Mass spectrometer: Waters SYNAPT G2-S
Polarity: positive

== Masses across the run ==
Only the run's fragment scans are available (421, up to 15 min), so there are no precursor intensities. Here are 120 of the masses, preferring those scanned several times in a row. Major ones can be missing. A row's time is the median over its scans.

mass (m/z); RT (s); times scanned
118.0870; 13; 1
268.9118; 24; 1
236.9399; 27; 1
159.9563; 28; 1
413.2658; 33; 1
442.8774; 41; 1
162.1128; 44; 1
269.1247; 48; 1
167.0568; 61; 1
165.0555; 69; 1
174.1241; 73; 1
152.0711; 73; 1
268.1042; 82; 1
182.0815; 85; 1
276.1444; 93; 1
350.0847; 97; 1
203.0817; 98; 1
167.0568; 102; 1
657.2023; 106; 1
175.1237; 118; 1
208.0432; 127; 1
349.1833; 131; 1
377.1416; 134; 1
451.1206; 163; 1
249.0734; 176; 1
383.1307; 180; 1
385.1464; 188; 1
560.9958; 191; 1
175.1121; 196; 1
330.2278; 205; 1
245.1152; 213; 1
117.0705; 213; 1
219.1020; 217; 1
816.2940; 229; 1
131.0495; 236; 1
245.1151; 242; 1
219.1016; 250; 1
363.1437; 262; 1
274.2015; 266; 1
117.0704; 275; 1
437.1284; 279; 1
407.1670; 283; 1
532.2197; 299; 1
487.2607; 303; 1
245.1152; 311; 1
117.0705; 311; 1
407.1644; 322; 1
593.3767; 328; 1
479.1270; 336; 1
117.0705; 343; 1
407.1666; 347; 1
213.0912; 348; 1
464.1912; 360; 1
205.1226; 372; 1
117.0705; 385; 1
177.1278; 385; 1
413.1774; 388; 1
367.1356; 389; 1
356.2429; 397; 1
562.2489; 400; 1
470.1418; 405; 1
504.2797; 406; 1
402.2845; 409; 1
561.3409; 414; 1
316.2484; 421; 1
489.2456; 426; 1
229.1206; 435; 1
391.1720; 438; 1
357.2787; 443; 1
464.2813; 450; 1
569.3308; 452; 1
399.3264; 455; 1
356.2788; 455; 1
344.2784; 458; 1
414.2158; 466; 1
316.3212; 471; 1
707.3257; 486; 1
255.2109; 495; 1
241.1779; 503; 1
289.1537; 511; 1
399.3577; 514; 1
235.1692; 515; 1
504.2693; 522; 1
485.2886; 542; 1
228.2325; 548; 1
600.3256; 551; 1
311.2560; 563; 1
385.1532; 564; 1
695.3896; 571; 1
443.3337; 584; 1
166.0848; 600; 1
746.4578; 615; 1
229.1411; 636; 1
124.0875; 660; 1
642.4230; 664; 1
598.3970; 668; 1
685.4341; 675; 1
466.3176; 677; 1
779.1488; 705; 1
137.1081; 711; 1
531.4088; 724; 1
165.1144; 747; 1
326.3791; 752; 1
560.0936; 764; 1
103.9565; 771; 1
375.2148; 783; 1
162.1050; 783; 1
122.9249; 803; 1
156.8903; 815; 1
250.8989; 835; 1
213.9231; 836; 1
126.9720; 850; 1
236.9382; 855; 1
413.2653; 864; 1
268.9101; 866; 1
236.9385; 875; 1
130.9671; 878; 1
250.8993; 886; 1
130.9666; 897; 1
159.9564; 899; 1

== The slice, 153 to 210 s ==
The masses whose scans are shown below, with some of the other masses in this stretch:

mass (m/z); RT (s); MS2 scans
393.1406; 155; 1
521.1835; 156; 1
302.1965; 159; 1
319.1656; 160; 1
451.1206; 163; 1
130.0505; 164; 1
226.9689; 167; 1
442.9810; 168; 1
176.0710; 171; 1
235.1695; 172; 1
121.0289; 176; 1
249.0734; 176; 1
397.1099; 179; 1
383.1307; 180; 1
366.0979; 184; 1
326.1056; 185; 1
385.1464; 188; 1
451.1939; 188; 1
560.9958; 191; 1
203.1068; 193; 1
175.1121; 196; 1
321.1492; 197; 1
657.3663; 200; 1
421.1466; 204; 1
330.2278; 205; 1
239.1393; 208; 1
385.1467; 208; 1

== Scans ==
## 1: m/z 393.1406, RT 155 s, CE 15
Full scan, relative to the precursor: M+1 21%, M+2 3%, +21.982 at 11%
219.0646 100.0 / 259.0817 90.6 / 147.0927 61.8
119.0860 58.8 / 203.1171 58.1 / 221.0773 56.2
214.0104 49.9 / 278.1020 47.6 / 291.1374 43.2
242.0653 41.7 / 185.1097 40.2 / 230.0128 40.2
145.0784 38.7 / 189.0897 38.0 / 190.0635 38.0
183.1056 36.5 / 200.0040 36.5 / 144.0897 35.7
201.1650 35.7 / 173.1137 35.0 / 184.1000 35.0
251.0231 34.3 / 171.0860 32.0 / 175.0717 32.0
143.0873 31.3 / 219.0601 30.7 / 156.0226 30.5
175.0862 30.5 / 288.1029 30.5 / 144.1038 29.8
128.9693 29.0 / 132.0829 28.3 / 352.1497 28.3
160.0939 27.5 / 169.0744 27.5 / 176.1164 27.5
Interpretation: C17H21N4O7+; most likely C17H20N4O7 as [M+H]+. No structure assigned. A better scan would help confirm this.
Candidates for C17H20N4O7 [M+H]+, with the chance of each:
Cc1cc2nc3c(=O)[nH]c(=O)nc-3n(CC(O)C(O)C(O)CO)c2cc1CO: 15%
Riboflavol, Cc1cc2nc3c(=O)n(O)c(=O)nc-3n(CC(O)C(O)C(O)CO)c2cc1C: 9%
Cc1cc2c(nc3c(=O)[nH]c(=O)nc-3n2CC(O)C(O)C(O)CO)c(O)c1C (in silico): 5%
Cc1cc2nc3c(=O)[nH]c(=O)nc-3n(CC(O)C(O)C(O)CO)c2c(O)c1C (in silico): 4%
other: 67%
Assigned peaks:
278.1020 C14H16NO5+ loss of C3H5N3O2
242.0653 C10H12NO6+ loss of C7H9N3O
221.0773 C7H13N2O6+ loss of C10H8N2O
219.0646 C12H11O4+ loss of C5H10N4O3
219.0601 C7H11N2O6+ loss of C10H10N2O
214.0104 C6H4N3O6+ loss of C11H17NO
203.1171 C12H15N2O+ loss of C5H6N2O6
201.1650 C15H21+ loss of C2N4O7
175.0862 C10H11N2O+
175.0717 C6H11N2O4+
147.0927 C9H11N2+
119.0860 C9H11+

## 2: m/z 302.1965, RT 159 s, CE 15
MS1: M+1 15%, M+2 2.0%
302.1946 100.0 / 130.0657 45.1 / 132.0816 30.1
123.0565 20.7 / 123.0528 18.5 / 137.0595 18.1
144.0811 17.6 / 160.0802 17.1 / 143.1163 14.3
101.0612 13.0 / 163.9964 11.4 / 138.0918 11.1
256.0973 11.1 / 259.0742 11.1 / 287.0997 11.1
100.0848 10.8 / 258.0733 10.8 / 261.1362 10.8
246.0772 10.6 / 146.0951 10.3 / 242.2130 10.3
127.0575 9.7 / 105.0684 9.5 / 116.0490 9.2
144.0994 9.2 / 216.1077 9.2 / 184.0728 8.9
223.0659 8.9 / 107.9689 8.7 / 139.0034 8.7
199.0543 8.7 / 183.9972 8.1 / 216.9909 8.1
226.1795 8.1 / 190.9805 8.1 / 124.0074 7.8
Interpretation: Fragments with one fitting formula: 144.0811 C10H10N+, 132.0816 C9H10N+, 130.0657 C9H8N+, 101.0612 C5H9O2+. Commonly read as 130.0657 (indole methylene), though other structures fit.

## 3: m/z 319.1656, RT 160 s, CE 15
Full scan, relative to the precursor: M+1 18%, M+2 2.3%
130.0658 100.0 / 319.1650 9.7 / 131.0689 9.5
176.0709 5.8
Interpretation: [M+H]+ of C17H22N2O4; best candidate, uncertain: C[N+](C)(C)CC(CC(=O)[O-])OC(=O)Cc1c[nH]c2ccccc12.
Candidates for C17H22N2O4 [M+H]+, with the chance of each:
C[N+](C)(C)CC(CC(=O)[O-])OC(=O)Cc1c[nH]c2ccccc12: 62%
other: 38%
Assigned peaks:
319.1650 precursor
176.0709 C10H10NO2+ loss of C7H13NO2
130.0658 C9H8N+ loss of C8H15NO4

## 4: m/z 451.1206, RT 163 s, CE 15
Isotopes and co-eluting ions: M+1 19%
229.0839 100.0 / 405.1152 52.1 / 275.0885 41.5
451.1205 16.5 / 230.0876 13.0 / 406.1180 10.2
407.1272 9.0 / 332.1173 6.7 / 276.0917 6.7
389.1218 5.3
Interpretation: Candidate ion formulas, none certain: C16H23N2O13+ 0.60; C20H23N2O8S+ 0.09. If right, neutral C16H22N2O13, [M+H]+. Under C16H23N2O13+: assigned product ions: 407.1272 C15H23N2O11+, 405.1152 C15H21N2O11+, 389.1218 C15H21N2O10+, 275.0885 C10H15N2O7+, 229.0839 C9H13N2O5+. Losses from the precursor: CH2O2 to 405.1152, C6H8O6 to 275.0885.

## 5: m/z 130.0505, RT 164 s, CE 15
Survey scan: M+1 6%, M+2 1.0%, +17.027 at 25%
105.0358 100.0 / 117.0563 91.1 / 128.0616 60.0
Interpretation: Tentative composition C5H8NO3+. Some main peaks are unassigned, so the spectrum may be mixed.

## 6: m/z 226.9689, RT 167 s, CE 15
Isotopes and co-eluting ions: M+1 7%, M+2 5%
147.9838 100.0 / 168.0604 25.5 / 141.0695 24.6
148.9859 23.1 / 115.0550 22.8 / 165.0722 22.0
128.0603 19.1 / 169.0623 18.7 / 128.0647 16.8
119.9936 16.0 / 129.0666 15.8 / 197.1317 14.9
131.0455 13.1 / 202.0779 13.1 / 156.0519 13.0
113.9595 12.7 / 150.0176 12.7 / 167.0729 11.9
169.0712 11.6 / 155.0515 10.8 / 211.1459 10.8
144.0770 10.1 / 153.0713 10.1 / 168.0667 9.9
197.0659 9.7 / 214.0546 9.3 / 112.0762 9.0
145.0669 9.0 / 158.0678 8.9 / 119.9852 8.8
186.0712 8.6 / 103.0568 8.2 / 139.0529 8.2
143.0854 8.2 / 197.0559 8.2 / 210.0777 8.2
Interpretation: No confident match or formula.

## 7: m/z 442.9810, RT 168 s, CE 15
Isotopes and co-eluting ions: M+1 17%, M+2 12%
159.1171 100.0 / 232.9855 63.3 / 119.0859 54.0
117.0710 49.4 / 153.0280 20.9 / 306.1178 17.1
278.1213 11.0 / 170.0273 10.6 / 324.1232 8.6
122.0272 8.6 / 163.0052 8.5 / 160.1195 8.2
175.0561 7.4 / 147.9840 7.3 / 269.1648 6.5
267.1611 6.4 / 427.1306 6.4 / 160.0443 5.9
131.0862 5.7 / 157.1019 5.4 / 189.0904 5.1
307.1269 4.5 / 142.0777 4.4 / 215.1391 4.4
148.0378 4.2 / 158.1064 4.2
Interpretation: Likely inorganic or metal-containing ion. A better scan would help confirm this.

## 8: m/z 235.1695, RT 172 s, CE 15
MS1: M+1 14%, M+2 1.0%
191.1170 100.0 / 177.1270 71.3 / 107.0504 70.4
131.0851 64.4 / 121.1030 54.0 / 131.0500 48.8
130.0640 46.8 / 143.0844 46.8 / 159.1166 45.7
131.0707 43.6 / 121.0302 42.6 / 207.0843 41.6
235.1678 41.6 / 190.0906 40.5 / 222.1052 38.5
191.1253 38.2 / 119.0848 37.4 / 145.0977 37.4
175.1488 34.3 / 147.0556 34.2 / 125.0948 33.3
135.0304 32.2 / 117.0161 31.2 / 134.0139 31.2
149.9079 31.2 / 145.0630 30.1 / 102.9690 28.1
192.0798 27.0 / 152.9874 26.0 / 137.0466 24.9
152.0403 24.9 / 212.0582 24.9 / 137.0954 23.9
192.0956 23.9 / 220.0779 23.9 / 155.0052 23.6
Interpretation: Tentative composition C15H23O2+. Some main peaks are unassigned, so the spectrum may be mixed.

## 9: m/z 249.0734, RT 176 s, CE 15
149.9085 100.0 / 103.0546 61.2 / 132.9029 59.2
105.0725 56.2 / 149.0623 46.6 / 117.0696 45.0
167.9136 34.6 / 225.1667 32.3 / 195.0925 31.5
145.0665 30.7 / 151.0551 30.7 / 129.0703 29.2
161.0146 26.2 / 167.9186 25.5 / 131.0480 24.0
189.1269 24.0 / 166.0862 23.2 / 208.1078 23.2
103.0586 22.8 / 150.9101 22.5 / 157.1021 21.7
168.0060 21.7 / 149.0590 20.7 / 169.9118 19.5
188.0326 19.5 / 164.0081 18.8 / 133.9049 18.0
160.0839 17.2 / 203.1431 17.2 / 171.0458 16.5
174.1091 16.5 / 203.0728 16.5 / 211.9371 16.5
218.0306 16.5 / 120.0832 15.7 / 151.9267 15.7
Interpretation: Losses from the precursor: CH5N to 218.0306. Fragments with one fitting formula: 103.0546 C8H7+.

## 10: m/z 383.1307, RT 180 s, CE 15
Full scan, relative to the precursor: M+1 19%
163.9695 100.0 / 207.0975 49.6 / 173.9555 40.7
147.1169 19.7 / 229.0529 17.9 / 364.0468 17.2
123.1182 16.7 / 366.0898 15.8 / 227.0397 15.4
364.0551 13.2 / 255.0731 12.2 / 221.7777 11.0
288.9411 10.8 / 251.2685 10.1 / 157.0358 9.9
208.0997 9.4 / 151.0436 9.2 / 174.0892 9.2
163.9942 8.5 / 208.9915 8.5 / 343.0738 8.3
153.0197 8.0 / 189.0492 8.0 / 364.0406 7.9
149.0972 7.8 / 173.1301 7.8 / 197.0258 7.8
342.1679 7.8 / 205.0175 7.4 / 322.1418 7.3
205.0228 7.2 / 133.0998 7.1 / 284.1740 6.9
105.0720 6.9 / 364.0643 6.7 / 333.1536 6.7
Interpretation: Losses from the precursor: C6H8O6 to 207.0975. Fragments with one fitting formula: 149.0972 C10H13O+, 147.1169 C11H15+, 123.1182 C9H15+.

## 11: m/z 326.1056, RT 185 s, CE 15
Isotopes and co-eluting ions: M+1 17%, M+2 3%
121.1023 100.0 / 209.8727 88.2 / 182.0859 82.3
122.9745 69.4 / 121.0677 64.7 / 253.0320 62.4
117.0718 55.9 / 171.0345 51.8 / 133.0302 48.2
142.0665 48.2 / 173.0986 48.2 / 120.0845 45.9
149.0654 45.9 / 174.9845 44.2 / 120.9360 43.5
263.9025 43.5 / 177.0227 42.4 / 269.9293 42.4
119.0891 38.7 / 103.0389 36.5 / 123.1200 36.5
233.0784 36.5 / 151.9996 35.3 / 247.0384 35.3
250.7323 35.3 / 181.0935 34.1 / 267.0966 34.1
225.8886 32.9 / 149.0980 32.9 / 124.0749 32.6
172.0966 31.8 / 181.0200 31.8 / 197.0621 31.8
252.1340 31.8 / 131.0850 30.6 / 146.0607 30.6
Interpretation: Losses from the precursor: C5H7NO3 to 197.0621. Fragments with one fitting formula: 121.1023 C9H13+, 103.0389 C4H7O3+.

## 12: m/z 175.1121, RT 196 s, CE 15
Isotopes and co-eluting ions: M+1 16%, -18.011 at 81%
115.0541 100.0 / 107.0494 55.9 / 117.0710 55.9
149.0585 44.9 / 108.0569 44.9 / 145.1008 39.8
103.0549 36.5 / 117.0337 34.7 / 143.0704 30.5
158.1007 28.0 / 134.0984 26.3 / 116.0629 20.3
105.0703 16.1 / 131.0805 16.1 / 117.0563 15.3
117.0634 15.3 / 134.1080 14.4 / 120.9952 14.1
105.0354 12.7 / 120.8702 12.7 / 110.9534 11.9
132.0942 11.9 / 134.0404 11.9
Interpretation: Tentative composition C12H15O+.
Candidates for C12H14O [M+H]+, with the chance of each:
3-methyl-2-(4-methylphenyl)but-2-enal, CC(C)=C(C=O)c1ccc(C)cc1: 5%
2,3,3-trimethyl-2H-inden-1-one, CC1C(=O)c2ccccc2C1(C)C: 4%
Cc1ccc2c(c1)C(=O)CCC2C: 4%
other: 87%
Assigned peaks:
145.1008 C11H13+ loss of CH2O
117.0710 C9H9+ loss of C3H6O
117.0337 C8H5O+ loss of C4H10
115.0541 C9H7+ loss of C3H8O
107.0494 C7H7O+ loss of C5H8
105.0703 C8H9+ loss of C4H6O
103.0549 C8H7+ loss of C4H8O

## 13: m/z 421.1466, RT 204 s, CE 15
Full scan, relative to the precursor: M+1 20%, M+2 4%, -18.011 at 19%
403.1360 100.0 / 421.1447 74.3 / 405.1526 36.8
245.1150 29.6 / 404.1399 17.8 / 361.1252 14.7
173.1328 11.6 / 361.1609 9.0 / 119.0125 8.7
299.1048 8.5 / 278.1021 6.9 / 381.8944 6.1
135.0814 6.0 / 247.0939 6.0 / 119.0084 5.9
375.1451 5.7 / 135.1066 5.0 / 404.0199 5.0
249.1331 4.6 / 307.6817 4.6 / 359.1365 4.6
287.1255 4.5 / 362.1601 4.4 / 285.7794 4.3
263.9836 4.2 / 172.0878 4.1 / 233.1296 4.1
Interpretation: Tentative composition C19H26NaO9+.
Assigned peaks:
421.1447 precursor
403.1360 C19H24NaO8+ loss of H2O
375.1451 C18H24NaO7+ loss of CH2O2
361.1252 C17H22NaO7+ loss of C2H4O2
359.1365 C16H23O9+ loss of C3H3Na
249.1331 C11H21O6+ loss of C8H5NaO3
247.0939 C12H16NaO4+ loss of C7H10O5
245.1150 C13H18NaO3+ loss of C6H8O6
173.1328 C13H17+
135.0814 C9H11O+

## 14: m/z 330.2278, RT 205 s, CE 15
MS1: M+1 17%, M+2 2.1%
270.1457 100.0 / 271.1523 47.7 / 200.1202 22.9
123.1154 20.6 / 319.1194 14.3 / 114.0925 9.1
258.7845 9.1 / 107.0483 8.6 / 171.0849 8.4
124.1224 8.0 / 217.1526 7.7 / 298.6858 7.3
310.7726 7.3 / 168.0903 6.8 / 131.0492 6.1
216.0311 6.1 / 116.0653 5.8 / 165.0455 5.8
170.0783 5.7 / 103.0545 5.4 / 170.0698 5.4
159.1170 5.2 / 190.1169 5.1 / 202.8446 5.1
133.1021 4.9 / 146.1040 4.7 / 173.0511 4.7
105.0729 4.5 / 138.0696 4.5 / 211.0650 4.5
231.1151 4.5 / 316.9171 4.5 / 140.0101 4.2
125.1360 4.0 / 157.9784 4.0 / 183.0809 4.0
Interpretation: Tentative composition C17H32NO5+. A better scan would help confirm this.
Assigned peaks:
271.1523 C14H23O5+ loss of C3H9N
159.1170 C12H15+
133.1021 C10H13+
131.0492 C9H7O+
114.0925 C6H12NO+
107.0483 C7H7O+
103.0545 C8H7+

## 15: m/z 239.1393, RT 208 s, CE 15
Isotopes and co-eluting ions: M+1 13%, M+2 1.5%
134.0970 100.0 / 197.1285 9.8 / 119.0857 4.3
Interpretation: Tentative composition C12H19N2O3+. A better scan would help confirm this.
Assigned peaks:
197.1285 C10H17N2O2+ loss of C2H2O
134.0970 C9H12N+ loss of C3H7NO3
119.0857 C9H11+ loss of C3H8N2O3

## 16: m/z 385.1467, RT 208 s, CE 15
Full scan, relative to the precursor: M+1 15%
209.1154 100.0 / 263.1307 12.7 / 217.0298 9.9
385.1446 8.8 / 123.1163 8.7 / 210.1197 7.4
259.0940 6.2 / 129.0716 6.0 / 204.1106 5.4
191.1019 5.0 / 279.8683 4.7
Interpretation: C16H26NaO9+; most likely C16H26O9 as [M+Na]+. No structure assigned. A better scan would help confirm this.
Assigned peaks:
385.1446 precursor
209.1154 C10H18NaO3+ loss of C6H8O6
123.1163 C9H15+

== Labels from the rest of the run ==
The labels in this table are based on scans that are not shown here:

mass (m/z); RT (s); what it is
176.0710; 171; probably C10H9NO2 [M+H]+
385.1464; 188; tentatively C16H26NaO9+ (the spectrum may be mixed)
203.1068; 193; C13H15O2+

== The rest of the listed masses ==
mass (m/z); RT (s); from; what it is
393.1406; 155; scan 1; probably C17H20N4O7 [M+H]+
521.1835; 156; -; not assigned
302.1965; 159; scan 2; not assigned
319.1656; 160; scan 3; tentatively C[N+](C)(C)CC(CC(=O)[O-])OC(=O)Cc1c[nH]c2ccccc12, C17H22N2O4 [M+H]+
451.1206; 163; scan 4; not assigned
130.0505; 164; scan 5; tentatively C5H8NO3+ (the spectrum may be mixed)
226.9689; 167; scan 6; not assigned
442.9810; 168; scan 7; probably an inorganic or metal-containing ion
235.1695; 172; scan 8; tentatively C15H23O2+ (the spectrum may be mixed)
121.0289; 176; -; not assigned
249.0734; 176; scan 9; not assigned
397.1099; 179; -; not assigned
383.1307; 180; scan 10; not assigned
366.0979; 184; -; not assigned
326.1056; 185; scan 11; not assigned
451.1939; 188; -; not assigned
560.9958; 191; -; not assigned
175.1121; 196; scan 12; tentatively C12H15O+
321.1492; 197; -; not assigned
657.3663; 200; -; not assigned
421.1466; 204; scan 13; tentatively C19H26NaO9+
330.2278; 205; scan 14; tentatively C17H32NO5+
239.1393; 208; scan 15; tentatively C12H19N2O3+
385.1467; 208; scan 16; probably C16H26O9 [M+Na]+